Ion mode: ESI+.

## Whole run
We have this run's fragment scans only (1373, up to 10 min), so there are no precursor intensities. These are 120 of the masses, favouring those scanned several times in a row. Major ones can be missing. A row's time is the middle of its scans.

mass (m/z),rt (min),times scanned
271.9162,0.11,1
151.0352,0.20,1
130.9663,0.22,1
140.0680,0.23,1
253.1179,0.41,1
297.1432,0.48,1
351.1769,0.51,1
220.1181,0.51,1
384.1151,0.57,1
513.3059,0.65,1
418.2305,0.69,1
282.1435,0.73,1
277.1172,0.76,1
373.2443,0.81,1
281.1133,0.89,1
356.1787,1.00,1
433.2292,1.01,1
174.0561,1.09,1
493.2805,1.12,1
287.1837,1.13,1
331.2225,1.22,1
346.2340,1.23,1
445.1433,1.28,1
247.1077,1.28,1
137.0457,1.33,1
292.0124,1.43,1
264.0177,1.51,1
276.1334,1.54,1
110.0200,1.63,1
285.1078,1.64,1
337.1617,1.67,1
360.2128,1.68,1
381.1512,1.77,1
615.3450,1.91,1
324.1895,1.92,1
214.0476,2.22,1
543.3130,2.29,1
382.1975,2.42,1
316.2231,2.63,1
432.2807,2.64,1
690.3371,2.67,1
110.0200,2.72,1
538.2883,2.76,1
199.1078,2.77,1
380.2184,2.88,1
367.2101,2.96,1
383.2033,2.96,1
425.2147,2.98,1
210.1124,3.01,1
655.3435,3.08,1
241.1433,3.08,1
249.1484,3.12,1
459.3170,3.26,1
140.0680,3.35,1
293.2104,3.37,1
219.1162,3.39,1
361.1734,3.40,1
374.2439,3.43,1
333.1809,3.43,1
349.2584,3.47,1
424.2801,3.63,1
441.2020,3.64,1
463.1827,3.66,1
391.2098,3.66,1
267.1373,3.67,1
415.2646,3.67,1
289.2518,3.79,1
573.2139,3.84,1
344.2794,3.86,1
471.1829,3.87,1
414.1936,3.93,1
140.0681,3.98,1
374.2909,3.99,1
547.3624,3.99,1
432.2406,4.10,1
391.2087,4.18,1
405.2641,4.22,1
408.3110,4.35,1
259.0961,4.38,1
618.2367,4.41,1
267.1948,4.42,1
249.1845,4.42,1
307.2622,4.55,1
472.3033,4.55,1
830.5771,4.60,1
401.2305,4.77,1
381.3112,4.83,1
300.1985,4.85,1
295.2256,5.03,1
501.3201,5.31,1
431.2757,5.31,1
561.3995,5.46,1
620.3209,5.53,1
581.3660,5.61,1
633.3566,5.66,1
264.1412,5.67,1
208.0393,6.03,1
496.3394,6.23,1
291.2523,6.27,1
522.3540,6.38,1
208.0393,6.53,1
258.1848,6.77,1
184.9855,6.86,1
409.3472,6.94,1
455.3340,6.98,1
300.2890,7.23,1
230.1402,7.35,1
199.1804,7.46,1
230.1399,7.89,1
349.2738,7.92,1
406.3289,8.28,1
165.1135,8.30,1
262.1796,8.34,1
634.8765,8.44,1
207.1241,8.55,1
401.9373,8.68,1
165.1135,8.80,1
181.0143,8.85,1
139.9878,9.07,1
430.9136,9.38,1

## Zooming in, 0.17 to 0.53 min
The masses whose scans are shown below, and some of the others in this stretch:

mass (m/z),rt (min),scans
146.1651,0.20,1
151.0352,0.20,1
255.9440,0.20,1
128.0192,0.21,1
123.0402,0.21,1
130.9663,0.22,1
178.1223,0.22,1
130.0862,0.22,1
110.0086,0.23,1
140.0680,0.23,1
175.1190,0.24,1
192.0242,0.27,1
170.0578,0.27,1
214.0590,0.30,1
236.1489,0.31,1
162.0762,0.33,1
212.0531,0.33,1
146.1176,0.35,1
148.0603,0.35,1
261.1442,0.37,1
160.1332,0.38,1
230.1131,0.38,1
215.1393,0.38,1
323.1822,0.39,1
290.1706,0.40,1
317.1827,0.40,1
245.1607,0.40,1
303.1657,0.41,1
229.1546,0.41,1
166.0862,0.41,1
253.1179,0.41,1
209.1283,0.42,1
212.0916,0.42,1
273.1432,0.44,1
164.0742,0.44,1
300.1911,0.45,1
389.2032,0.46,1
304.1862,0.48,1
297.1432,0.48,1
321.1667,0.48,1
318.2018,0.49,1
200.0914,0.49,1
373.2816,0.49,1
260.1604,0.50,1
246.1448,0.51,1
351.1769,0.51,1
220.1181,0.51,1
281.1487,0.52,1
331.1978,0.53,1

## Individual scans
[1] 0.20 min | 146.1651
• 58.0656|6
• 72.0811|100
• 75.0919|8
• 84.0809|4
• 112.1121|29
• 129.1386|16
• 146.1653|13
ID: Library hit: spermidine; C7H19N3; [M+H]+; C(CCN)NCCCCN. Belongs to Organic nitrogen compounds > Organonitrogen compounds.
Annotated peaks:
m/z 58.0656 C3H8N+
m/z 72.0811 C4H10N+ (*CCCCN)
m/z 75.0919 C3H11N2+
m/z 129.1386 C7H17N2+
m/z 146.1653 C7H20N3+ precursor

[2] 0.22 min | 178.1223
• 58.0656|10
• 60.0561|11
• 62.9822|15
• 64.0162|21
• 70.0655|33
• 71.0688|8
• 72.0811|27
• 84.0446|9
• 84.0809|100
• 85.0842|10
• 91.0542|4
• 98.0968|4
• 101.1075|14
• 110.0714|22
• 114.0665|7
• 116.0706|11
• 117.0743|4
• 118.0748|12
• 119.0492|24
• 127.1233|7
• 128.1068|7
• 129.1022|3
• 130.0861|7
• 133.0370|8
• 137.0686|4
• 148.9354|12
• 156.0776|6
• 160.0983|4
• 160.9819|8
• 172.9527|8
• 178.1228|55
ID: Composition C11H16NO+; not identified further. (p = 0.96).
Possible structures for C11H16NO [M]+ (probability):
trimethyl-(4-methylbenzoyl)azanium, Cc1ccc(C(=O)[N+](C)(C)C)cc1: 10%
none of these: 90%
Annotated peaks:
m/z 58.0656 C3H8N+
m/z 70.0655 C4H8N+
m/z 72.0811 C4H10N+
m/z 84.0446 C4H6NO+
m/z 84.0809 C5H10N+
m/z 119.0492 C8H7O+
m/z 128.1068 C7H14NO+
m/z 178.1228 C11H16NO+ precursor

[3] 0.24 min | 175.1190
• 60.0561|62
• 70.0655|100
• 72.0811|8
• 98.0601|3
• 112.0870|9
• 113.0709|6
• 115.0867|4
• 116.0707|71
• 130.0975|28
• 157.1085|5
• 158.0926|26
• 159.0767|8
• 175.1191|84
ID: C6H14N4O2, seen as [M+H]+. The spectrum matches Arginine, N=C(N)NCCCC(N)C(=O)O (MSI level 2). Belongs to Carboxylic acids and derivatives.
Annotated peaks:
m/z 70.0655 C4H8N+
m/z 72.0811 C4H10N+
m/z 98.0601 C5H8NO+
m/z 112.0870 C5H10N3+
m/z 113.0709 C5H9N2O+
m/z 115.0867 C5H11N2O+
m/z 116.0707 C5H10NO2+ (*CCCC(N)C(=O)O)
m/z 130.0975 C5H12N3O+
m/z 157.1085 C6H13N4O+
m/z 158.0926 C6H12N3O2+
m/z 175.1191 C6H15N4O2+ precursor

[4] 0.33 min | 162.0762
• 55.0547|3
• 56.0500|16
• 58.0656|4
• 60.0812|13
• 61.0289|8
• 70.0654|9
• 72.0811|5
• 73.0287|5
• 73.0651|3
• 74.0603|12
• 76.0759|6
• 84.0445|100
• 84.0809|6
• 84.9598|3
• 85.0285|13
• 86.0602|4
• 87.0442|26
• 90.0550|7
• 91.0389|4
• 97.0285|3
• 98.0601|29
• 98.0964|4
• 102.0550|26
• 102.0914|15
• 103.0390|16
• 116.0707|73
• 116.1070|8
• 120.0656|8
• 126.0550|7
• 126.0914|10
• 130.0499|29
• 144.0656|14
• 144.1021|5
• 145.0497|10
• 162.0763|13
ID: Ion C6H12NO4+, likely [M+H]+ of C6H11NO4; structure open. (p = 0.96).
Possible structures for C6H11NO4 [M+H]+ (probability):
Glutamic acid gamma methyl ester, COC(=O)CCC(N)C(=O)O: 11%
Aminoadipate, NC(CCCC(=O)O)C(=O)O: 6%
none of these: 83%
Annotated peaks:
m/z 56.0500 C3H6N+
m/z 58.0656 C3H8N+
m/z 60.0812 C3H10N+
m/z 61.0289 C2H5O2+
m/z 70.0654 C4H8N+
m/z 72.0811 C4H10N+
m/z 73.0287 C3H5O2+
m/z 74.0603 C3H8NO+
m/z 76.0759 C3H10NO+
m/z 84.0445 C4H6NO+
m/z 84.0809 C5H10N+
m/z 85.0285 C4H5O2+
m/z 87.0442 C4H7O2+
m/z 90.0550 C3H8NO2+
m/z 91.0389 C3H7O3+
m/z 98.0601 C5H8NO+
m/z 102.0550 C4H8NO2+
m/z 103.0390 C4H7O3+
m/z 116.0707 C5H10NO2+
m/z 120.0656 C4H10NO3+
m/z 126.0550 C6H8NO2+
m/z 130.0499 C5H8NO3+
m/z 144.0656 C6H10NO3+
m/z 145.0497 C6H9O4+
m/z 162.0763 C6H12NO4+ precursor

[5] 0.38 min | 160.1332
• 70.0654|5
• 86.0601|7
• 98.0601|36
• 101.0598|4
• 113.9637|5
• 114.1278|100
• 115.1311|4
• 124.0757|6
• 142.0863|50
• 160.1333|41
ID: Composition C8H18NO2+; not identified further. (p = 1.00). Class: Carboxylic acids and derivatives.
Annotated peaks:
m/z 70.0654 C4H8N+
m/z 86.0601 C4H8NO+
m/z 98.0601 C5H8NO+
m/z 101.0598 C5H9O2+
m/z 114.1278 C7H16N+
m/z 160.1333 C8H18NO2+ precursor

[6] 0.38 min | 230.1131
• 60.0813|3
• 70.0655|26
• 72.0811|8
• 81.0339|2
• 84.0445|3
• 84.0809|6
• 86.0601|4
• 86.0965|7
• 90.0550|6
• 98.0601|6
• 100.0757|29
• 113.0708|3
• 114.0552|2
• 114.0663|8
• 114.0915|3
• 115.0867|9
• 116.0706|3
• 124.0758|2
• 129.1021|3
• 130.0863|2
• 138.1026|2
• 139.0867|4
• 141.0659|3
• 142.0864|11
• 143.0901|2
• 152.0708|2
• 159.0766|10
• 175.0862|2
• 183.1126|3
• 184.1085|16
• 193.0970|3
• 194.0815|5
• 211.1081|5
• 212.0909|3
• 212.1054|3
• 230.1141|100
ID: Composition C9H16N3O4+; not identified further. (p = 0.92).
Annotated peaks:
m/z 60.0813 C3H10N+
m/z 70.0655 C4H8N+
m/z 72.0811 C4H10N+
m/z 81.0339 C5H5O+
m/z 84.0445 C4H6NO+
m/z 84.0809 C5H10N+
m/z 86.0601 C4H8NO+
m/z 86.0965 C5H12N+
m/z 90.0550 C3H8NO2+
m/z 98.0601 C5H8NO+
m/z 100.0757 C5H10NO+
m/z 113.0708 C5H9N2O+
m/z 114.0552 C5H8NO2+
m/z 114.0663 C4H8N3O+
m/z 114.0915 C6H12NO+
m/z 115.0867 C5H11N2O+
m/z 116.0706 C5H10NO2+
m/z 124.0758 C7H10NO+
m/z 129.1021 C6H13N2O+
m/z 130.0863 C6H12NO2+
m/z 138.1026 C7H12N3+
m/z 139.0867 C7H11N2O+
m/z 141.0659 C6H9N2O2+
m/z 142.0864 C7H12NO2+
m/z 152.0708 C8H10NO2+
m/z 159.0766 C6H11N2O3+
m/z 184.1085 C8H14N3O2+
m/z 230.1141 C9H16N3O4+ precursor

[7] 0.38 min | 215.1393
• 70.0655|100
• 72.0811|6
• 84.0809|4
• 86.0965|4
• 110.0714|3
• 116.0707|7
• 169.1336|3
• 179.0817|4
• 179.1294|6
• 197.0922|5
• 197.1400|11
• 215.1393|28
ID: Composition C10H19N2O3+; not identified further. (p = 1.00). Class: Carboxylic acids and derivatives.
Annotated peaks:
m/z 70.0655 C4H8N+
m/z 72.0811 C4H10N+
m/z 84.0809 C5H10N+
m/z 116.0707 C5H10NO2+
m/z 215.1393 C10H19N2O3+ precursor

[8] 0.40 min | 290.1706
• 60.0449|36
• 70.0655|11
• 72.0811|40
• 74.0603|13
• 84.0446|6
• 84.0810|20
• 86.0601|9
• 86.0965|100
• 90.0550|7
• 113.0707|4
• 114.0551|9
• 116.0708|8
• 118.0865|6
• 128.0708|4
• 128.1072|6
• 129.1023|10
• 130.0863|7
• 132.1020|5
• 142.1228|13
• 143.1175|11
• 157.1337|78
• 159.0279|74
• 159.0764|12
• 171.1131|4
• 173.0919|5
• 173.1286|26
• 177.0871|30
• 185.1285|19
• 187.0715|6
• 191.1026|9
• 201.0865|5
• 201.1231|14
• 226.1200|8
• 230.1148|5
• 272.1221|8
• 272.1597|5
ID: Ion C12H24N3O5+, likely [M+H]+ of C12H23N3O5; structure open. (p = 0.98).
Possible structures for C12H23N3O5 [M+H]+ (probability):
Leu-Ala-Ser, CC(C)CC(N)C(=O)NC(C)C(=O)NC(CO)C(=O)O: 26%
Ile-Ala-Ser, CCC(C)C(N)C(=O)NC(C)C(=O)NC(CO)C(=O)O: 6%
none of these: 68%
Annotated peaks:
m/z 60.0449 C2H6NO+
m/z 70.0655 C4H8N+
m/z 72.0811 C4H10N+
m/z 74.0603 C3H8NO+
m/z 84.0446 C4H6NO+
m/z 84.0810 C5H10N+
m/z 86.0601 C4H8NO+
m/z 86.0965 C5H12N+
m/z 90.0550 C3H8NO2+
m/z 113.0707 C5H9N2O+
m/z 114.0551 C5H8NO2+
m/z 116.0708 C5H10NO2+
m/z 118.0865 C5H12NO2+
m/z 128.0708 C6H10NO2+
m/z 128.1072 C7H14NO+
m/z 129.1023 C6H13N2O+
m/z 130.0863 C6H12NO2+
m/z 132.1020 C6H14NO2+
m/z 142.1228 C8H16NO+
m/z 143.1175 C7H15N2O+
m/z 157.1337 C8H17N2O+
m/z 159.0764 C6H11N2O3+
m/z 173.0919 C7H13N2O3+
m/z 173.1286 C8H17N2O2+
m/z 177.0871 C6H13N2O4+
m/z 185.1285 C9H17N2O2+
m/z 187.0715 C7H11N2O4+
m/z 191.1026 C7H15N2O4+
m/z 201.0865 C8H13N2O4+
m/z 201.1231 C9H17N2O3+
m/z 272.1597 C12H22N3O4+

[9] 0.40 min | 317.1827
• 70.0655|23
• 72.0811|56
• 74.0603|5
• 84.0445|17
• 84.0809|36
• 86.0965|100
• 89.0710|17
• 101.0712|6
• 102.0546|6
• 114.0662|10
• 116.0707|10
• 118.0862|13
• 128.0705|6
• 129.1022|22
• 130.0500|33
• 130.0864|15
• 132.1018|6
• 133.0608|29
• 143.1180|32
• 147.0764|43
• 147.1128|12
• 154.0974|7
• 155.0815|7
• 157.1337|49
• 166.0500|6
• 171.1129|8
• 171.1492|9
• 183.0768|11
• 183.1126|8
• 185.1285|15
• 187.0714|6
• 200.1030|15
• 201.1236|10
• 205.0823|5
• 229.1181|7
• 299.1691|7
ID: Ion C13H25N4O5+, likely [M+H]+ of C13H24N4O5; structure open. (p = 0.97).
Annotated peaks:
m/z 70.0655 C4H8N+
m/z 72.0811 C4H10N+
m/z 74.0603 C3H8NO+
m/z 84.0445 C4H6NO+
m/z 84.0809 C5H10N+
m/z 86.0965 C5H12N+
m/z 89.0710 C3H9N2O+
m/z 101.0712 C4H9N2O+
m/z 102.0546 C4H8NO2+
m/z 114.0662 C4H8N3O+
m/z 116.0707 C5H10NO2+
m/z 118.0862 C5H12NO2+
m/z 128.0705 C6H10NO2+
m/z 129.1022 C6H13N2O+
m/z 130.0500 C5H8NO3+
m/z 130.0864 C6H12NO2+
m/z 132.1018 C6H14NO2+
m/z 133.0608 C4H9N2O3+
m/z 143.1180 C7H15N2O+
m/z 147.0764 C5H11N2O3+
m/z 147.1128 C6H15N2O2+
m/z 154.0974 C7H12N3O+
m/z 155.0815 C7H11N2O2+
m/z 157.1337 C8H17N2O+
m/z 166.0500 C8H8NO3+
m/z 171.1129 C8H15N2O2+
m/z 171.1492 C9H19N2O+
m/z 183.0768 C8H11N2O3+
m/z 183.1126 C9H15N2O2+
m/z 185.1285 C9H17N2O2+
m/z 187.0714 C7H11N2O4+
m/z 200.1030 C8H14N3O3+
m/z 201.1236 C9H17N2O3+
m/z 205.0823 C7H13N2O5+
m/z 229.1181 C10H17N2O4+

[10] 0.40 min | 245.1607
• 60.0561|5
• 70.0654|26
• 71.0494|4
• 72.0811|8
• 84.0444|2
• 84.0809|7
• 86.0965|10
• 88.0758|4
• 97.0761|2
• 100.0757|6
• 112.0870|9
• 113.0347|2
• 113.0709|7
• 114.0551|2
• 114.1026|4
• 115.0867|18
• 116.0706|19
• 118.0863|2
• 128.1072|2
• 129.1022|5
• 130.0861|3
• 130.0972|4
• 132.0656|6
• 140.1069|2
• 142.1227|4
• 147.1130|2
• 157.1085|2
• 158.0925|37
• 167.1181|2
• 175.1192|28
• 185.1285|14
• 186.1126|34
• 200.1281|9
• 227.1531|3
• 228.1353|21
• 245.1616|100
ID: Putatively C4:0 N-Acyl Arginine (C10H20N4O3, [M+H]+): CCCC(=O)NC(CCCN=C(N)N)C(=O)O.
Annotated peaks:
m/z 70.0654 C4H8N+
m/z 71.0494 C4H7O+ (*C(=O)CCC)
m/z 72.0811 C4H10N+
m/z 88.0758 C4H10NO+ (*NC(=O)CCC)
m/z 97.0761 C5H9N2+
m/z 100.0757 C5H10NO+
m/z 112.0870 C5H10N3+
m/z 113.0709 C5H9N2O+
m/z 114.1026 C5H12N3+
m/z 115.0867 C5H11N2O+
m/z 116.0706 C5H10NO2+
m/z 130.0972 C5H12N3O+
m/z 140.1069 C8H14NO+
m/z 142.1227 C8H16NO+
m/z 157.1085 C6H13N4O+
m/z 158.0925 C6H12N3O2+ (*C(CCCN=C(N)N)C(=O)O)
m/z 167.1181 C9H15N2O+
m/z 175.1192 C6H15N4O2+ (*NC(CCCN=C(N)N)C(=O)O)
m/z 185.1285 C9H17N2O2+
m/z 186.1126 C9H16NO3+ (*CCCC(NC(=O)CCC)C(=O)O)
m/z 228.1353 C10H18N3O3+
m/z 245.1616 C10H21N4O3+ precursor

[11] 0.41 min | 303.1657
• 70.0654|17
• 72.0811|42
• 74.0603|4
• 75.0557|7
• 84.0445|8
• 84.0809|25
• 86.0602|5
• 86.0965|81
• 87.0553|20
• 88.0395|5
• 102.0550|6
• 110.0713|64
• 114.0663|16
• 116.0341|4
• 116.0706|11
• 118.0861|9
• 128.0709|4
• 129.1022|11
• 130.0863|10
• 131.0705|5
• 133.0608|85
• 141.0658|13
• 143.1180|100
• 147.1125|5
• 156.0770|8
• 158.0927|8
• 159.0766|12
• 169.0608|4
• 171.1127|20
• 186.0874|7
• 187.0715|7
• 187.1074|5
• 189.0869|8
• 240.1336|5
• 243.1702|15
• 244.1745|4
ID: Ion C12H23N4O5+, likely [M+H]+ of C12H22N4O5; structure open. (p = 0.96). Class: Polypeptides.
Annotated peaks:
m/z 70.0654 C4H8N+
m/z 72.0811 C4H10N+
m/z 74.0603 C3H8NO+
m/z 75.0557 C2H7N2O+
m/z 84.0445 C4H6NO+
m/z 84.0809 C5H10N+
m/z 86.0602 C4H8NO+
m/z 86.0965 C5H12N+
m/z 87.0553 C3H7N2O+
m/z 88.0395 C3H6NO2+
m/z 102.0550 C4H8NO2+
m/z 110.0713 C5H8N3+
m/z 114.0663 C4H8N3O+
m/z 116.0341 C4H6NO3+
m/z 116.0706 C5H10NO2+
m/z 118.0861 C5H12NO2+
m/z 128.0709 C6H10NO2+
m/z 129.1022 C6H13N2O+
m/z 130.0863 C6H12NO2+
m/z 131.0705 C6H11O3+
m/z 133.0608 C4H9N2O3+
m/z 141.0658 C6H9N2O2+
m/z 143.1180 C7H15N2O+
m/z 147.1125 C6H15N2O2+
m/z 156.0770 C6H10N3O2+
m/z 158.0927 C6H12N3O2+
m/z 159.0766 C6H11N2O3+
m/z 171.1127 C8H15N2O2+
m/z 186.0874 C7H12N3O3+
m/z 187.0715 C7H11N2O4+
m/z 187.1074 C8H15N2O3+
m/z 189.0869 C7H13N2O4+
m/z 240.1336 C11H18N3O3+

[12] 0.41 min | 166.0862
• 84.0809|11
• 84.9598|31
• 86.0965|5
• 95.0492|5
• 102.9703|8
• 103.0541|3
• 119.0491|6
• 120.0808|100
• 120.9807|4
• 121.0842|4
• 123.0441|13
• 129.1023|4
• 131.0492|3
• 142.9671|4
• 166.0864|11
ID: Composition C9H12NO2+; not identified further. (p = 1.00).
Annotated peaks:
m/z 84.0809 C5H10N+
m/z 95.0492 C6H7O+
m/z 119.0491 C8H7O+
m/z 120.0808 C8H10N+
m/z 123.0441 C7H7O2+
m/z 166.0864 C9H12NO2+ precursor

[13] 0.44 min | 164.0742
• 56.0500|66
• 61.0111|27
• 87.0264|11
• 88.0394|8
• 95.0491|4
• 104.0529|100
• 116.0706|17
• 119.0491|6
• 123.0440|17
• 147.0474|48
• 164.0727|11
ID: Putatively Methionine methyl ester (C6H13NO2S, [M+H]+): COC(=O)C(N)CCSC. (Carboxylic acids and derivatives).
Annotated peaks:
m/z 56.0500 C3H6N+
m/z 61.0111 C2H5S+
m/z 87.0264 C4H7S+
m/z 88.0394 C3H6NO2+
m/z 104.0529 C4H10NS+
m/z 116.0706 C5H10NO2+
m/z 147.0474 C6H11O2S+
m/z 164.0727 C6H14NO2S+ precursor

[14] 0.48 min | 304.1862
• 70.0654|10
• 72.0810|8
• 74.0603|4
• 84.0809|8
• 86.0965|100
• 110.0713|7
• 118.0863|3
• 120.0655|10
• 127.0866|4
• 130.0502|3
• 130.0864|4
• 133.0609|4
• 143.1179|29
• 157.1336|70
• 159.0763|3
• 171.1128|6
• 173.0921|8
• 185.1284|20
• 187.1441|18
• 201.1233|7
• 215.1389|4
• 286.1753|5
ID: Ion C13H26N3O5+, likely [M+H]+ of C13H25N3O5; structure open. (p = 1.00). Class: Polypeptides.
Possible structures for C13H25N3O5 [M+H]+ (probability):
Ile-Ala-Thr, CCC(C)C(N)C(=O)NC(C)C(=O)NC(C(=O)O)C(C)O: 24%
Leu-Ala-Thr, CC(C)CC(N)C(=O)NC(C)C(=O)NC(C(=O)O)C(C)O: 6%
none of these: 70%
Annotated peaks:
m/z 70.0654 C4H8N+
m/z 72.0810 C4H10N+
m/z 74.0603 C3H8NO+
m/z 84.0809 C5H10N+
m/z 86.0965 C5H12N+
m/z 110.0713 C5H8N3+
m/z 120.0655 C4H10NO3+
m/z 127.0866 C6H11N2O+
m/z 133.0609 C4H9N2O3+
m/z 143.1179 C7H15N2O+
m/z 157.1336 C8H17N2O+
m/z 171.1128 C8H15N2O2+
m/z 173.0921 C7H13N2O3+
m/z 185.1284 C9H17N2O2+
m/z 187.1441 C9H19N2O2+
m/z 201.1233 C9H17N2O3+
m/z 215.1389 C10H19N2O3+
m/z 286.1753 C13H24N3O4+

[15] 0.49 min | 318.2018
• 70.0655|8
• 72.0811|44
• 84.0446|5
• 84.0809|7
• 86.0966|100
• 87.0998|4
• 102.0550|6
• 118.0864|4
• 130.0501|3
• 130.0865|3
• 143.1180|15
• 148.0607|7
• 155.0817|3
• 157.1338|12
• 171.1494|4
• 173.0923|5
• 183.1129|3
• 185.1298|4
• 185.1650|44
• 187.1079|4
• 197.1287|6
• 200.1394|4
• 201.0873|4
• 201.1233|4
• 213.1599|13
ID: Ion C14H28N3O5+, likely [M+H]+ of C14H27N3O5; structure open. (p = 0.96).
Annotated peaks:
m/z 70.0655 C4H8N+
m/z 72.0811 C4H10N+
m/z 84.0446 C4H6NO+
m/z 84.0809 C5H10N+
m/z 86.0966 C5H12N+
m/z 102.0550 C4H8NO2+
m/z 143.1180 C7H15N2O+
m/z 148.0607 C5H10NO4+
m/z 157.1338 C8H17N2O+
m/z 171.1494 C9H19N2O+
m/z 173.0923 C7H13N2O3+
m/z 185.1650 C10H21N2O+
m/z 197.1287 C10H17N2O2+
m/z 213.1599 C11H21N2O2+

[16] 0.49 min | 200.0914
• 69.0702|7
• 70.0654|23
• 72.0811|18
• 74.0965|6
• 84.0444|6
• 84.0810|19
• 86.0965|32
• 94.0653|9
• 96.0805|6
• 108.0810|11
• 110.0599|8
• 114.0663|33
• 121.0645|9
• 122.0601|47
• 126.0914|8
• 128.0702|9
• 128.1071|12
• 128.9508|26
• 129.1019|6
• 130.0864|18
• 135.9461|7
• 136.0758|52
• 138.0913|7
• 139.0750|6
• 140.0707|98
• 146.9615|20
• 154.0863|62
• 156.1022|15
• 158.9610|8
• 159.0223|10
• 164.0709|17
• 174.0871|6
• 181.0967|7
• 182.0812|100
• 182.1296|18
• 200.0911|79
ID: Ion C9H14NO4+, likely [M+H]+ of C9H13NO4; structure open. (p = 0.72).
Annotated peaks:
m/z 69.0702 C5H9+
m/z 70.0654 C4H8N+
m/z 72.0811 C4H10N+
m/z 84.0444 C4H6NO+
m/z 84.0810 C5H10N+
m/z 86.0965 C5H12N+
m/z 94.0653 C6H8N+
m/z 96.0805 C6H10N+
m/z 108.0810 C7H10N+
m/z 110.0599 C6H8NO+
m/z 121.0645 C8H9O+
m/z 122.0601 C7H8NO+
m/z 126.0914 C7H12NO+
m/z 128.0702 C6H10NO2+
m/z 128.1071 C7H14NO+
m/z 130.0864 C6H12NO2+
m/z 136.0758 C8H10NO+
m/z 138.0913 C8H12NO+
m/z 139.0750 C8H11O2+
m/z 140.0707 C7H10NO2+
m/z 154.0863 C8H12NO2+
m/z 156.1022 C8H14NO2+
m/z 164.0709 C9H10NO2+
m/z 182.0812 C9H12NO3+
m/z 200.0911 C9H14NO4+ precursor

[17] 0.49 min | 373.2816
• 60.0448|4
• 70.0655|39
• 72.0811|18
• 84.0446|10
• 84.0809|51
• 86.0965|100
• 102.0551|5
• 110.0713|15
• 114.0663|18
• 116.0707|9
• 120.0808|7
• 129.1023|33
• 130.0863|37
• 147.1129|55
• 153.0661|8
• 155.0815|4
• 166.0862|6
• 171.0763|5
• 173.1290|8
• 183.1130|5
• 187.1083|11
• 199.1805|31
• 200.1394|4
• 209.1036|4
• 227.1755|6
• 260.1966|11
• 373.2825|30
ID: Putatively isoleucylisoleucyllysine (C18H36N4O4, [M+H]+): CCC(C)C(N)C(=O)NC(C(=O)NC(CCCCN)C(=O)O)C(C)CC Regioisomers cannot be ruled out by MS2. Belongs to Organic Polymers / Polypeptides.
Annotated peaks:
m/z 70.0655 C4H8N+
m/z 72.0811 C4H10N+
m/z 84.0446 C4H6NO+
m/z 84.0809 C5H10N+
m/z 86.0965 C5H12N+
m/z 102.0551 C4H8NO2+
m/z 110.0713 C5H8N3+
m/z 114.0663 C4H8N3O+
m/z 116.0707 C5H10NO2+
m/z 120.0808 C8H10N+
m/z 129.1023 C6H13N2O+
m/z 130.0863 C6H12NO2+
m/z 147.1129 C6H15N2O2+
m/z 183.1130 C9H15N2O2+
m/z 199.1805 C11H23N2O+
m/z 227.1755 C12H23N2O2+
m/z 260.1966 C12H26N3O3+
m/z 373.2825 C18H37N4O4+ precursor

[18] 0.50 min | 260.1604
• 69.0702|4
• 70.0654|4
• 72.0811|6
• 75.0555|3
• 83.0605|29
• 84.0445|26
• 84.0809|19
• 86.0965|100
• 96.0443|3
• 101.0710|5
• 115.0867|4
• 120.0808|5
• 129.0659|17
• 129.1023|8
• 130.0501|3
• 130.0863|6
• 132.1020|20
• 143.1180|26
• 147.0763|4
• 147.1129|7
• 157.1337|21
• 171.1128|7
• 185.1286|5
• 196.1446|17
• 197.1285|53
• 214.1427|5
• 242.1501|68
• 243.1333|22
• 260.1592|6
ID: Ion C11H22N3O4+, likely [M+H]+ of C11H21N3O4; structure open. (p = 0.98). Class: Carboxylic acids and derivatives.
Possible structures for C11H21N3O4 [M+H]+ (probability):
Gln-Ile, CCC(C)C(NC(=O)C(N)CCC(N)=O)C(=O)O: 10%
Gln-Leu, CC(C)CC(NC(=O)C(N)CCC(N)=O)C(=O)O: 6%
none of these: 84%
Annotated peaks:
m/z 70.0654 C4H8N+
m/z 72.0811 C4H10N+
m/z 83.0605 C4H7N2+
m/z 84.0445 C4H6NO+
m/z 84.0809 C5H10N+
m/z 86.0965 C5H12N+
m/z 101.0710 C4H9N2O+
m/z 120.0808 C8H10N+
m/z 129.0659 C5H9N2O2+
m/z 129.1023 C6H13N2O+
m/z 130.0863 C6H12NO2+
m/z 132.1020 C6H14NO2+
m/z 143.1180 C7H15N2O+
m/z 147.0763 C5H11N2O3+
m/z 147.1129 C6H15N2O2+
m/z 157.1337 C8H17N2O+
m/z 171.1128 C8H15N2O2+
m/z 185.1286 C9H17N2O2+
m/z 196.1446 C10H18N3O+
m/z 197.1285 C10H17N2O2+
m/z 242.1501 C11H20N3O3+
m/z 243.1333 C11H19N2O4+
m/z 260.1592 C11H22N3O4+ precursor

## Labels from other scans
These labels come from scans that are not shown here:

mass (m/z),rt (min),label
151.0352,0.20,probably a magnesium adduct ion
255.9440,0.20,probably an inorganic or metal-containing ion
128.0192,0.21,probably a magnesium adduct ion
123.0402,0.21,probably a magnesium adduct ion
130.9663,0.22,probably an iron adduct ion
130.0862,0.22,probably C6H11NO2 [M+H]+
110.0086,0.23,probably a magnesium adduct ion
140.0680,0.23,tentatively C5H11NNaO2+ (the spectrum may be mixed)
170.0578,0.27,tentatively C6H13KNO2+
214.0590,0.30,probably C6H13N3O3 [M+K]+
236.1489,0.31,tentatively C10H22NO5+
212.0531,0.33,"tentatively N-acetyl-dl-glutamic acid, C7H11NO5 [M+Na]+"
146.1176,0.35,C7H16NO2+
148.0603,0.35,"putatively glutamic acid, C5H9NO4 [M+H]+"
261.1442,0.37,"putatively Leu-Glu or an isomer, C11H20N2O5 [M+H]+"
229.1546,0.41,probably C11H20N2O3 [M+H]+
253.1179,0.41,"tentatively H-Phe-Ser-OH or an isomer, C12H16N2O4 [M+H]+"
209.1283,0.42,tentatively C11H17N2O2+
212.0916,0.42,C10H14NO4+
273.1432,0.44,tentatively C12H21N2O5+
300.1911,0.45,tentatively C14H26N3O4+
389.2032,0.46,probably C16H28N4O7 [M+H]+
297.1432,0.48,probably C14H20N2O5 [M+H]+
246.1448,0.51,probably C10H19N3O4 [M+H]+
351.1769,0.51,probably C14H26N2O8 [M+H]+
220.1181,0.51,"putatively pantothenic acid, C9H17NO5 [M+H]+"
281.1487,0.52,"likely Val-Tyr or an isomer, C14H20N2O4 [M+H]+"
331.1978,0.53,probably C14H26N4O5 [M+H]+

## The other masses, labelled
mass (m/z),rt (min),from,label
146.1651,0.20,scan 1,"putatively spermidine, C7H19N3 [M+H]+"
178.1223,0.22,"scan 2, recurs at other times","C11H16NO+ (perhaps background, or a peak's tail)"
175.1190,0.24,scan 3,"putatively Arginine, C6H14N4O2 [M+H]+"
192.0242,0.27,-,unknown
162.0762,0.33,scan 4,probably C6H11NO4 [M+H]+
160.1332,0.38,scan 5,C8H18NO2+
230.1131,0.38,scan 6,C9H16N3O4+
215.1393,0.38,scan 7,C10H19N2O3+
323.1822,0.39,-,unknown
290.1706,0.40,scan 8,probably C12H23N3O5 [M+H]+
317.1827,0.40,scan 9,probably C13H24N4O5 [M+H]+
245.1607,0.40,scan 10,"putatively C4:0 N-Acyl Arginine, C10H20N4O3 [M+H]+"
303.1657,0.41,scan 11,probably C12H22N4O5 [M+H]+
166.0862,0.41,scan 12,C9H12NO2+
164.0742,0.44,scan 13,"putatively Methionine methyl ester, C6H13NO2S [M+H]+"
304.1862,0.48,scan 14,probably C13H25N3O5 [M+H]+
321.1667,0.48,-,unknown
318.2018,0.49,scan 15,probably C14H27N3O5 [M+H]+
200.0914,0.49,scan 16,probably C9H13NO4 [M+H]+
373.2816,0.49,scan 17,"putatively isoleucylisoleucyllysine or an isomer, C18H36N4O4 [M+H]+"
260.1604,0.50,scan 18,probably C11H21N3O4 [M+H]+